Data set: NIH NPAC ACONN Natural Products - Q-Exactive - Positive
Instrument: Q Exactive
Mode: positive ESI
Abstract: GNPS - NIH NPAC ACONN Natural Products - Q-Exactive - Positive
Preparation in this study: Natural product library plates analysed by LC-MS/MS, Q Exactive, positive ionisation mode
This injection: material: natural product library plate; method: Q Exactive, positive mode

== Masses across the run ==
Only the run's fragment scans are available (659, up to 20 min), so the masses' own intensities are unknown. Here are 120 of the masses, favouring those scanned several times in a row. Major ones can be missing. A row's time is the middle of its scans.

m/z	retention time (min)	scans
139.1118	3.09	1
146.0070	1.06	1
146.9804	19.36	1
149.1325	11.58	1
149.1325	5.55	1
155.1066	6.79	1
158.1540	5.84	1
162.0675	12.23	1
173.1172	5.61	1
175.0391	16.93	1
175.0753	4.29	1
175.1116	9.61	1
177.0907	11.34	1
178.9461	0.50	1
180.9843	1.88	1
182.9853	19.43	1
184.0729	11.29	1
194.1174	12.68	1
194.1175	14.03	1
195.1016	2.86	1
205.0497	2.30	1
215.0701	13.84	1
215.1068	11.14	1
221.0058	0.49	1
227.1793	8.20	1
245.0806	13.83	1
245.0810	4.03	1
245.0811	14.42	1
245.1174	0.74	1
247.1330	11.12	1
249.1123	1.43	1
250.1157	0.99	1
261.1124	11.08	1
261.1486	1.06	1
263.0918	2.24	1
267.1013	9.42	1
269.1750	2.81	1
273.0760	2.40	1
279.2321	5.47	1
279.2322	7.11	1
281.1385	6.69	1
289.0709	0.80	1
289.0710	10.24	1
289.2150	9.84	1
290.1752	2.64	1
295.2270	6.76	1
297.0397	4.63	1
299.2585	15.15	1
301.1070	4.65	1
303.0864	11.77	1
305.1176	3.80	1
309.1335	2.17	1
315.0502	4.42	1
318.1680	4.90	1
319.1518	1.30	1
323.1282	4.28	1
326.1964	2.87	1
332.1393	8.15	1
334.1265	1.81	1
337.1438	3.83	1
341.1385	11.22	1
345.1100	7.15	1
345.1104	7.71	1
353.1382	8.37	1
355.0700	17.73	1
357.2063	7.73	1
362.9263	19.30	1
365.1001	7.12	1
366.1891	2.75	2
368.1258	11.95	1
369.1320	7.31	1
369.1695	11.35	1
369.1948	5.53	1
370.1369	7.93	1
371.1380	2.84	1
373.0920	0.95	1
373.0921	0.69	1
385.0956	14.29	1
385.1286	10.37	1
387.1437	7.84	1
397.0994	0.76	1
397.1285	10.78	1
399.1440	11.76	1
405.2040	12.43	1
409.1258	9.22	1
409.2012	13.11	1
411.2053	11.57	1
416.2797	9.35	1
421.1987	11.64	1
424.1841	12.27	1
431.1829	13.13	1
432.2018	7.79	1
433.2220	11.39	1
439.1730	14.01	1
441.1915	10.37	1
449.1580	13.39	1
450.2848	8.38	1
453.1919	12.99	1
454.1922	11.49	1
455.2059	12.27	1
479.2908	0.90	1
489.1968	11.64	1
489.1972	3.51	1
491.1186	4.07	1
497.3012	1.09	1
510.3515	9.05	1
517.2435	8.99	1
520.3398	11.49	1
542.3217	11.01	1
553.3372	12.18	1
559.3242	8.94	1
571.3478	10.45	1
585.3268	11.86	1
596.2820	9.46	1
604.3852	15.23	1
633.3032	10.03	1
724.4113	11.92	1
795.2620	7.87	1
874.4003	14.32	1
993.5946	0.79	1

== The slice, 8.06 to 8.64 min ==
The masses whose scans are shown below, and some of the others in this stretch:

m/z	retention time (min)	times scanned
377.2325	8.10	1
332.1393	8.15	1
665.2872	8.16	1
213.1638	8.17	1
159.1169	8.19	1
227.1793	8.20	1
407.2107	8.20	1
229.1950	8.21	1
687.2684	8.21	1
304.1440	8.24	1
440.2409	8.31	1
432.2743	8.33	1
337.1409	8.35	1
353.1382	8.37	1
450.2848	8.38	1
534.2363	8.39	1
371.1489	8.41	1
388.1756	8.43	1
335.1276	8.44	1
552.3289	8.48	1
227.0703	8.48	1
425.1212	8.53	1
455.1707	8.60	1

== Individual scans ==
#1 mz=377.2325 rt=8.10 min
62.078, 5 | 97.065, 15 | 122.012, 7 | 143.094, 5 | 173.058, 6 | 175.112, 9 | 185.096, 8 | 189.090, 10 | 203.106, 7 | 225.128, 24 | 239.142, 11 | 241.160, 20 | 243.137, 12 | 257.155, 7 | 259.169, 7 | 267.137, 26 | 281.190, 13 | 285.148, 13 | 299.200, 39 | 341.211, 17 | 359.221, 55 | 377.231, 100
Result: Ion formula C22H33O5+; adduct and structure open.
Assigned peaks: 377.231 precursor; 359.221 C22H31O4+ loss of H2O; 341.211 C22H29O3+ loss of 2 H2O; 299.200 C20H27O2+ loss of C2H6O3; 281.190 C20H25O+; 259.169 C17H23O2+; 257.155 C17H21O2+; 243.137 C16H19O2+; 241.160 C17H21O+; 189.090 C12H13O2+; 185.096 C13H13O+; 175.112 C12H15O+; 97.065 C6H9O+

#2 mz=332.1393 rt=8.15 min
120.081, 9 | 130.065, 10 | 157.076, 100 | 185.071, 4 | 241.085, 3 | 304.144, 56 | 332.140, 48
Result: Tentative composition C20H18N3O2+.
Assigned peaks: 332.140 precursor; 304.144 C19H18N3O+ loss of CO; 157.076 C10H9N2+; 130.065 C9H8N+; 120.081 C8H10N+

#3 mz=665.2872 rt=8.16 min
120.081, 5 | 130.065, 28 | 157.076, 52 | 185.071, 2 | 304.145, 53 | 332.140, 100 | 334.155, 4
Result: [M+H]+ of C40H36N6O4; a weak lead is Asperflocin, O=C1NC(Cc2ccccc2)C(=O)N2C1CC1(C34CC5C(=O)NC(Cc6ccccc6)C(=O)N5C3Nc3ccccc34)c3ccccc3NC21 or something close to it. Likely class: Indoles and derivatives.
Assigned peaks: 334.155 C20H20N3O2+; 332.140 C20H18N3O2+; 304.145 C19H18N3O+; 157.076 C10H9N2+; 130.065 C9H8N+; 120.081 C8H10N+

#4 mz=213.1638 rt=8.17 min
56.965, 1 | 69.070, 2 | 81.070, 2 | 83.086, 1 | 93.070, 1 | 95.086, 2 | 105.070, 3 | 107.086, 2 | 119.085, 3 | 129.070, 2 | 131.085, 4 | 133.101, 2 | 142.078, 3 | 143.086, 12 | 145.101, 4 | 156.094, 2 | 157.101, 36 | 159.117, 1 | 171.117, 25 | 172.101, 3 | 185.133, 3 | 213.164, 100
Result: Ion formula C16H21+; adduct and structure open.
Assigned peaks: 213.164 precursor; 185.133 C14H17+ loss of C2H4; 171.117 C13H15+ loss of C3H6; 157.101 C12H13+ loss of C4H8; 145.101 C11H13+ loss of C5H8; 143.086 C11H11+ loss of C5H10; 133.101 C10H13+ loss of C6H8; 131.085 C10H11+ loss of C6H10; 129.070 C10H9+ loss of C6H12; 119.085 C9H11+ loss of C7H10; 107.086 C8H11+; 105.070 C8H9+; 95.086 C7H11+; 93.070 C7H9+; 81.070 C6H9+; 69.070 C5H9+

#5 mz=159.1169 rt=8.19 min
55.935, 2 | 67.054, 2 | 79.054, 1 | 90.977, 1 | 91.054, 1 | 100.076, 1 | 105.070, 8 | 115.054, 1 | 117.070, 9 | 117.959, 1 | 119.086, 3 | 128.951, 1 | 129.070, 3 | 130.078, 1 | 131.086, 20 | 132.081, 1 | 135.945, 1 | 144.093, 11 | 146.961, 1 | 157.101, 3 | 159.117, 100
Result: Ion formula C12H15+; adduct and structure open.
Assigned peaks: 159.117 precursor; 144.093 C11H12+•; 131.086 C10H11+ loss of C2H4; 129.070 C10H9+ loss of C2H6; 119.086 C9H11+ loss of C3H4; 117.070 C9H9+ loss of C3H6; 105.070 C8H9+ loss of C4H6; 91.054 C7H7+ loss of C5H8; 67.054 C5H7+ loss of C7H8

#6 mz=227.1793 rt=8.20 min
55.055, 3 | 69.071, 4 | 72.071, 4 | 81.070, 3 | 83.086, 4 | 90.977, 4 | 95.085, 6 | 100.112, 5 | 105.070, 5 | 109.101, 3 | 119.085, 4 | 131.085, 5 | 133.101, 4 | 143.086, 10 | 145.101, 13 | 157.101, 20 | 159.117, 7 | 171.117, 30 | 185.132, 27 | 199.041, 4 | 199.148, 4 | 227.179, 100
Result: Ion formula C17H23+; adduct and structure open.
Assigned peaks: 227.179 precursor; 199.148 C15H19+ loss of C2H4; 185.132 C14H17+ loss of C3H6; 171.117 C13H15+ loss of C4H8; 159.117 C12H15+ loss of C5H8; 157.101 C12H13+ loss of C5H10; 145.101 C11H13+ loss of C6H10; 143.086 C11H11+ loss of C6H12; 133.101 C10H13+ loss of C7H10; 131.085 C10H11+ loss of C7H12; 119.085 C9H11+; 109.101 C8H13+; 105.070 C8H9+; 95.085 C7H11+; 83.086 C6H11+; 81.070 C6H9+; 69.071 C5H9+; 55.055 C4H7+

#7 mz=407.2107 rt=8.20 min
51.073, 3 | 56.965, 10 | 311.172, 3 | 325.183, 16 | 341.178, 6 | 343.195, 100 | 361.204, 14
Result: Mass differences fit CH2O2 to 361.204, CH2O2 + H2O to 343.195. Ranked ion formulas (unconfirmed): C19H35O7S+, score 0.13.

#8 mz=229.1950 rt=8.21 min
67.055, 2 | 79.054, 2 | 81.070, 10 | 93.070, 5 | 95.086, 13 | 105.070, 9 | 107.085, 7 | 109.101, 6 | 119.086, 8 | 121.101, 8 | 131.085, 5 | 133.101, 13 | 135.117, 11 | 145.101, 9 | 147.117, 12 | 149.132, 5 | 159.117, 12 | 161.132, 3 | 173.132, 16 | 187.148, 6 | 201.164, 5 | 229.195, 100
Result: Ion formula C17H25+; adduct and structure open.
Assigned peaks: 229.195 precursor; 201.164 C15H21+ loss of C2H4; 187.148 C14H19+ loss of C3H6; 173.132 C13H17+ loss of C4H8; 161.132 C12H17+ loss of C5H8; 159.117 C12H15+ loss of C5H10; 149.132 C11H17+ loss of C6H8; 147.117 C11H15+ loss of C6H10; 145.101 C11H13+ loss of C6H12; 135.117 C10H15+ loss of C7H10; 133.101 C10H13+ loss of C7H12; 131.085 C10H11+ loss of C7H14; 121.101 C9H13+; 119.086 C9H11+; 109.101 C8H13+; 107.085 C8H11+; 105.070 C8H9+; 95.086 C7H11+; 93.070 C7H9+; 81.070 C6H9+; 79.054 C6H7+; 67.055 C5H7+

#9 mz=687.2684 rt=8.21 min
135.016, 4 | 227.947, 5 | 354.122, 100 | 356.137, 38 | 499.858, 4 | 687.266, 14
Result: Appears at about the same time as scan 3, and together they fit one molecule, C40H36N6O4, as [M+H]+ there and [M+Na]+ here. [M+Na]+ of C40H36N6O4; a weak lead is Asperflocin, O=C1NC(Cc2ccccc2)C(=O)N2C1CC1(C34CC5C(=O)NC(Cc6ccccc6)C(=O)N5C3Nc3ccccc34)c3ccccc3NC21 or something close to it. Likely class: Indoles and derivatives.
Assigned peaks: 687.266 precursor; 356.137 C20H19N3NaO2+; 354.122 C20H17N3NaO2+; 135.016 C4H4N2NaO2+

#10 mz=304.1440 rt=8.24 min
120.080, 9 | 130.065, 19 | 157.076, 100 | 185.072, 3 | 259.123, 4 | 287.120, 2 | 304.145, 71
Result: Ion C19H18N3O+, likely [M+H]+ of C19H17N3O; structure open.
Assigned peaks: 304.145 precursor; 157.076 C10H9N2+; 130.065 C9H8N+; 120.080 C8H10N+

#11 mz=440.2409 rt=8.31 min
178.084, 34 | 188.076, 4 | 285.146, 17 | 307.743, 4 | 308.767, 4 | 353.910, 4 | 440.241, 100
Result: Tentative composition C24H35NNaO5+.
Assigned peaks: 440.241 precursor; 285.146 C16H22NaO3+; 178.084 C8H13NNaO2+

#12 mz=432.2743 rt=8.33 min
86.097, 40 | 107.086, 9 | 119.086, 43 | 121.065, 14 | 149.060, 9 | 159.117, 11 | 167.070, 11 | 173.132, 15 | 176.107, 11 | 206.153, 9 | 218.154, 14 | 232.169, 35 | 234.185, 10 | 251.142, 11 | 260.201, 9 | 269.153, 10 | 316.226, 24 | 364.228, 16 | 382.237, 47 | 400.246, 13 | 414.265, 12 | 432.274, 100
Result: Ion formula C25H38NO5+; adduct and structure open.
Assigned peaks: 432.274 precursor; 414.265 C25H36NO4+ loss of H2O; 382.237 C24H32NO3+; 364.228 C24H30NO2+; 316.226 C20H30NO2+; 269.153 C18H21O2+; 260.201 C17H26NO+; 234.185 C15H24NO+; 232.169 C15H22NO+; 218.154 C14H20NO+; 206.153 C13H20NO+; 176.107 C11H14NO+; 173.132 C13H17+; 167.070 C9H11O3+; 159.117 C12H15+; 149.060 C9H9O2+; 121.065 C8H9O+; 119.086 C9H11+; 107.086 C8H11+; 86.097 C5H12N+

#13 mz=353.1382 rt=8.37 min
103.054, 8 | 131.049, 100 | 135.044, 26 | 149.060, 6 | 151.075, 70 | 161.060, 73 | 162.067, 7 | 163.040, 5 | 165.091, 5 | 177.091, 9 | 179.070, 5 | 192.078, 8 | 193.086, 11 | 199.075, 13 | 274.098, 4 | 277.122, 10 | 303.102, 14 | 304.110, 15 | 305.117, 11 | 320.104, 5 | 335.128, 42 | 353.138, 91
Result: Ion formula C21H21O5+; adduct and structure open. Likely class: Furanoid lignans.
Assigned peaks: 353.138 precursor; 335.128 C21H19O4+ loss of H2O; 305.117 C20H17O3+ loss of CH4O2; 304.110 C20H16O3+•; 303.102 C20H15O3+; 277.122 C19H17O2+ loss of C2H4O3; 199.075 C13H11O2+; 193.086 C11H13O3+; 179.070 C10H11O3+; 177.091 C11H13O2+; 165.091 C10H13O2+; 163.040 C9H7O3+; 161.060 C10H9O2+; 151.075 C9H11O2+; 149.060 C9H9O2+; 135.044 C8H7O2+; 131.049 C9H7O+; 103.054 C8H7+

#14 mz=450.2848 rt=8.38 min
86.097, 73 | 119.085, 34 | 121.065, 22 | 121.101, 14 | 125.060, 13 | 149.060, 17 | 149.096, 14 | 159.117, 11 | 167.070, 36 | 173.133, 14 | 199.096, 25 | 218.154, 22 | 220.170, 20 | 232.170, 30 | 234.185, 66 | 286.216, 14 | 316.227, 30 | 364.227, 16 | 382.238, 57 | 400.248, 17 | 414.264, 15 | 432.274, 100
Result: C25H39NO6, seen as [M+H]+. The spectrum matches $:00in-source, COC(=O)C=CC(O)C(O)CCC(C)=CC1C=C(C)C(C)C2C(CC(C)C)NC(=O)C12O (MSI level 2).
Assigned peaks: 432.274 C25H38NO5+ loss of H2O; 414.264 C25H36NO4+ loss of 2 H2O; 400.248 C24H34NO4+; 382.238 C24H32NO3+; 364.227 C24H30NO2+; 316.227 C20H30NO2+; 286.216 C19H28NO+; 234.185 C15H24NO+; 232.170 C15H22NO+; 220.170 C14H22NO+; 218.154 C14H20NO+; 199.096 C10H15O4+; 173.133 C13H17+; 167.070 C9H11O3+; 159.117 C12H15+; 149.096 C10H13O+; 149.060 C9H9O2+; 125.060 C7H9O2+; 121.101 C9H13+; 121.065 C8H9O+; 119.085 C9H11+; 86.097 C5H12N+

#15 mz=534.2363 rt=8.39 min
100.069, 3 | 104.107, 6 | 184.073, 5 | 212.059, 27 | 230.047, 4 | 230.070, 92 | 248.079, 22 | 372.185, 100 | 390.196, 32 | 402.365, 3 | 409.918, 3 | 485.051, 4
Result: Mass differences fit C6H10O5 to 372.185. Small ions: 104.107 C5H14NO+.

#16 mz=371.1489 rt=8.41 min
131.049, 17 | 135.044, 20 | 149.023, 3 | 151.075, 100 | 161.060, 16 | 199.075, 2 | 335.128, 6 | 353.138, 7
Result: [M+H]+ of 4-(1,3-benzodioxol-5-ylmethyl)-3-[(3,4-dimethoxyphenyl)methyl]oxolan-2-one (C21H22O6); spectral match. COc1ccc(CC2C(=O)OCC2Cc2ccc3c(c2)OCO3)cc1OC. Compound class: Lignans, neolignans and related compounds > Furanoid lignans.
Assigned peaks: 353.138 C21H21O5+ loss of H2O; 335.128 C21H19O4+ loss of 2 H2O; 199.075 C13H11O2+; 161.060 C10H9O2+; 151.075 C9H11O2+ from *Cc1ccc(OC)c(OC)c1; 149.023 C8H5O3+; 135.044 C8H7O2+ methylenedioxybenzyl or methoxybenzoyl; 131.049 C9H7O+

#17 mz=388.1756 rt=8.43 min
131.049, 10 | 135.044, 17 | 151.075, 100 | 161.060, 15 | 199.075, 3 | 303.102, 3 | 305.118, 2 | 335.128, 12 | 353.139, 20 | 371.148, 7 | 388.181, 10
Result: Comes out with scan 16, and together they fit one molecule, C21H22O6, as [M+H]+ there and [M+NH4]+ here. The ion is then C21H26NO6+.
Assigned peaks: 371.148 C21H23O6+ loss of NH3; 353.139 C21H21O5+ loss of H2O + NH3; 335.128 C21H19O4+ loss of 2 H2O + NH3; 161.060 C10H9O2+; 151.075 C9H11O2+; 135.044 C8H7O2+; 131.049 C9H7O+

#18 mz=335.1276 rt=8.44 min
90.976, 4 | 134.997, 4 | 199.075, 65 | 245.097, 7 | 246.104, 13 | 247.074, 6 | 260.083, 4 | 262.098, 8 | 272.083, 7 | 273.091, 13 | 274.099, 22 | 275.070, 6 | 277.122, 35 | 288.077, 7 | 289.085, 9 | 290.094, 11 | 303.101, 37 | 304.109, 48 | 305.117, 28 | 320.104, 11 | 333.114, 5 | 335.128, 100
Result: Ion formula C21H19O4+; adduct and structure open.
Assigned peaks: 335.128 precursor; 320.104 C20H16O4+•; 305.117 C20H17O3+ loss of CH2O; 304.109 C20H16O3+•; 303.101 C20H15O3+ loss of CH4O; 290.094 C19H14O3+•; 289.085 C19H13O3+ loss of C2H6O; 277.122 C19H17O2+ loss of C2H2O2; 275.070 C18H11O3+ loss of C3H8O; 274.099 C19H14O2+•; 273.091 C19H13O2+ loss of C2H6O2; 272.083 C19H12O2+•; 262.098 C18H14O2+•; 246.104 C18H14O+•; 245.097 C18H13O+ loss of C3H6O3; 199.075 C13H11O2+

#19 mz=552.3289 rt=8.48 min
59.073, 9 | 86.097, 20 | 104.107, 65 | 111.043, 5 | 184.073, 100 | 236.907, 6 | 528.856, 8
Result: Tentatively the lipid LPC 18:2;O2 (C26H50NO9P, [M+H]+).
Assigned peaks: 184.073 C5H15NO4P+; 111.043 C6H7O2+; 104.107 C5H14NO+; 86.097 C5H12N+

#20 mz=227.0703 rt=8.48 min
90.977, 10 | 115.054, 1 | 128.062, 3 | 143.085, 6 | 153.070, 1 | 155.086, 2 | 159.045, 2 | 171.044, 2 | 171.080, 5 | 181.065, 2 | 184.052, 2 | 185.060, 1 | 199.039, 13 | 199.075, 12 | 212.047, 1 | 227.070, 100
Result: Ion formula C14H11O3+; adduct and structure open. May be an in-source fragment.
Assigned peaks: 227.070 precursor; 199.075 C13H11O2+ loss of CO; 199.039 C12H7O3+ loss of C2H4; 185.060 C12H9O2+ loss of C2H2O; 184.052 C12H8O2+•; 181.065 C13H9O+ loss of CH2O2; 171.080 C12H11O+ loss of C2O2; 171.044 C11H7O2+ loss of C3H4O; 159.045 C10H7O2+ loss of C4H4O; 155.086 C12H11+ loss of C2O3; 153.070 C12H9+ loss of C2H2O3; 143.085 C11H11+ loss of C3O3; 128.062 C10H8+•; 115.054 C9H7+

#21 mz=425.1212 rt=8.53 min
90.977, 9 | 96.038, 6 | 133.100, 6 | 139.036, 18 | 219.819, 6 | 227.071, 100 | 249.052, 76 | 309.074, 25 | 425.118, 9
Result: Ion C21H22NaO8+, likely [M+Na]+ of C21H22O8; structure open. Likely class: Coumarins and derivatives.
Assigned peaks: 425.118 precursor; 309.074 C16H14NaO5+; 249.052 C14H10NaO3+; 227.071 C14H11O3+; 139.036 C5H8NaO3+
Possible structures for C21H22O8 [M+Na]+ (probability): 3'-Epoxyangeloyloxy-4'-acetoxy-3',4'-dihydroseselin, CC(=O)OC1c2c(ccc3ccc(=O)oc23)OC(C)(C)C1OC(=O)C1(C)OC1C 24%; CC(=O)OC1C(OC(=O)C2(C)OC2C)c2c(ccc3ccc(=O)oc23)OC1(C)C 17%; something else 59%

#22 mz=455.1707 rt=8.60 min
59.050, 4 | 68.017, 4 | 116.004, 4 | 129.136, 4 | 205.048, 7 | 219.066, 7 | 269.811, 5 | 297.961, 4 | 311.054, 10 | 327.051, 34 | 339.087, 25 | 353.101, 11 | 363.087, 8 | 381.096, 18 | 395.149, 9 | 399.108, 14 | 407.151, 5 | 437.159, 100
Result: Ion formula C25H27O8+; adduct and structure open.
Assigned peaks: 437.159 C25H25O7+ loss of H2O; 399.108 C21H19O8+ loss of C4H8; 395.149 C23H23O6+ loss of C2H4O2; 381.096 C21H17O7+ loss of C4H10O; 353.101 C20H17O6+; 339.087 C19H15O6+; 327.051 C17H11O7+; 311.054 C17H11O6+; 219.066 C12H11O4+; 59.050 C3H7O+

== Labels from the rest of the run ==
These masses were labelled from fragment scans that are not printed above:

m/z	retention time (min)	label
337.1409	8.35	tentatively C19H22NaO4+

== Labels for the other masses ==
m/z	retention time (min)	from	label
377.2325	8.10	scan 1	C22H33O5+
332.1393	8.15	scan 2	tentatively C20H18N3O2+
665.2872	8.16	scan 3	tentatively Asperflocin or an isomer, C40H36N6O4 [M+H]+
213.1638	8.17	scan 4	C16H21+
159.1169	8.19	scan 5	C12H15+
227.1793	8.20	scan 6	C17H23+
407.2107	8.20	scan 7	not assigned
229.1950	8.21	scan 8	C17H25+
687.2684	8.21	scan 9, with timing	probably [M+Na]+ of the molecule that gives 665.2872 (tentatively Asperflocin or an isomer)
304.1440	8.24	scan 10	probably C19H17N3O [M+H]+
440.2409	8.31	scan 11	tentatively C24H35NNaO5+
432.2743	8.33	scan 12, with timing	probably [M+H-H2O]+ of the molecule that gives 450.2848 (putatively $:00in-source)
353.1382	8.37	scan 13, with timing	probably [M+H-H2O]+ of the molecule that gives 371.1489 (C21H22O6)
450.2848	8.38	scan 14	putatively $:00in-source, C25H39NO6 [M+H]+
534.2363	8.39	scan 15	not assigned
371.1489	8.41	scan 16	putatively 4-(1,3-benzodioxol-5-ylmethyl)-3-[(3,4-dimethoxyphenyl)methyl]oxolan-2-one, C21H22O6 [M+H]+
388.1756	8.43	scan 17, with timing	probably [M+NH4]+ of the molecule that gives 371.1489 (C21H22O6)
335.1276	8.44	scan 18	C21H19O4+
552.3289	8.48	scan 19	tentatively LPC 18:2;O2, C26H50NO9P [M+H]+
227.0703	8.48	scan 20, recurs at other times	C14H11O3+ (perhaps background, or a peak's tail)
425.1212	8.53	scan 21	probably C21H22O8 [M+Na]+
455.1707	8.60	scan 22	C25H27O8+

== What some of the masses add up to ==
- At 8.16 min, 2 masses probably come from one molecule, tentatively Asperflocin or an isomer (C40H36N6O4): 665.2872 [M+H]+ and 687.2684 [M+Na]+.
- At 8.38 min, 2 masses probably come from one molecule, putatively $:00in-source (C25H39NO6): 450.2848 [M+H]+ and 432.2743 [M+H-H2O]+.
- At 8.41 min, 3 masses probably come from one molecule, putatively 4-(1,3-benzodioxol-5-ylmethyl)-3-[(3,4-dimethoxyphenyl)methyl]oxolan-2-one (C21H22O6): 371.1489 [M+H]+, 388.1756 [M+NH4]+ and 353.1382 [M+H-H2O]+.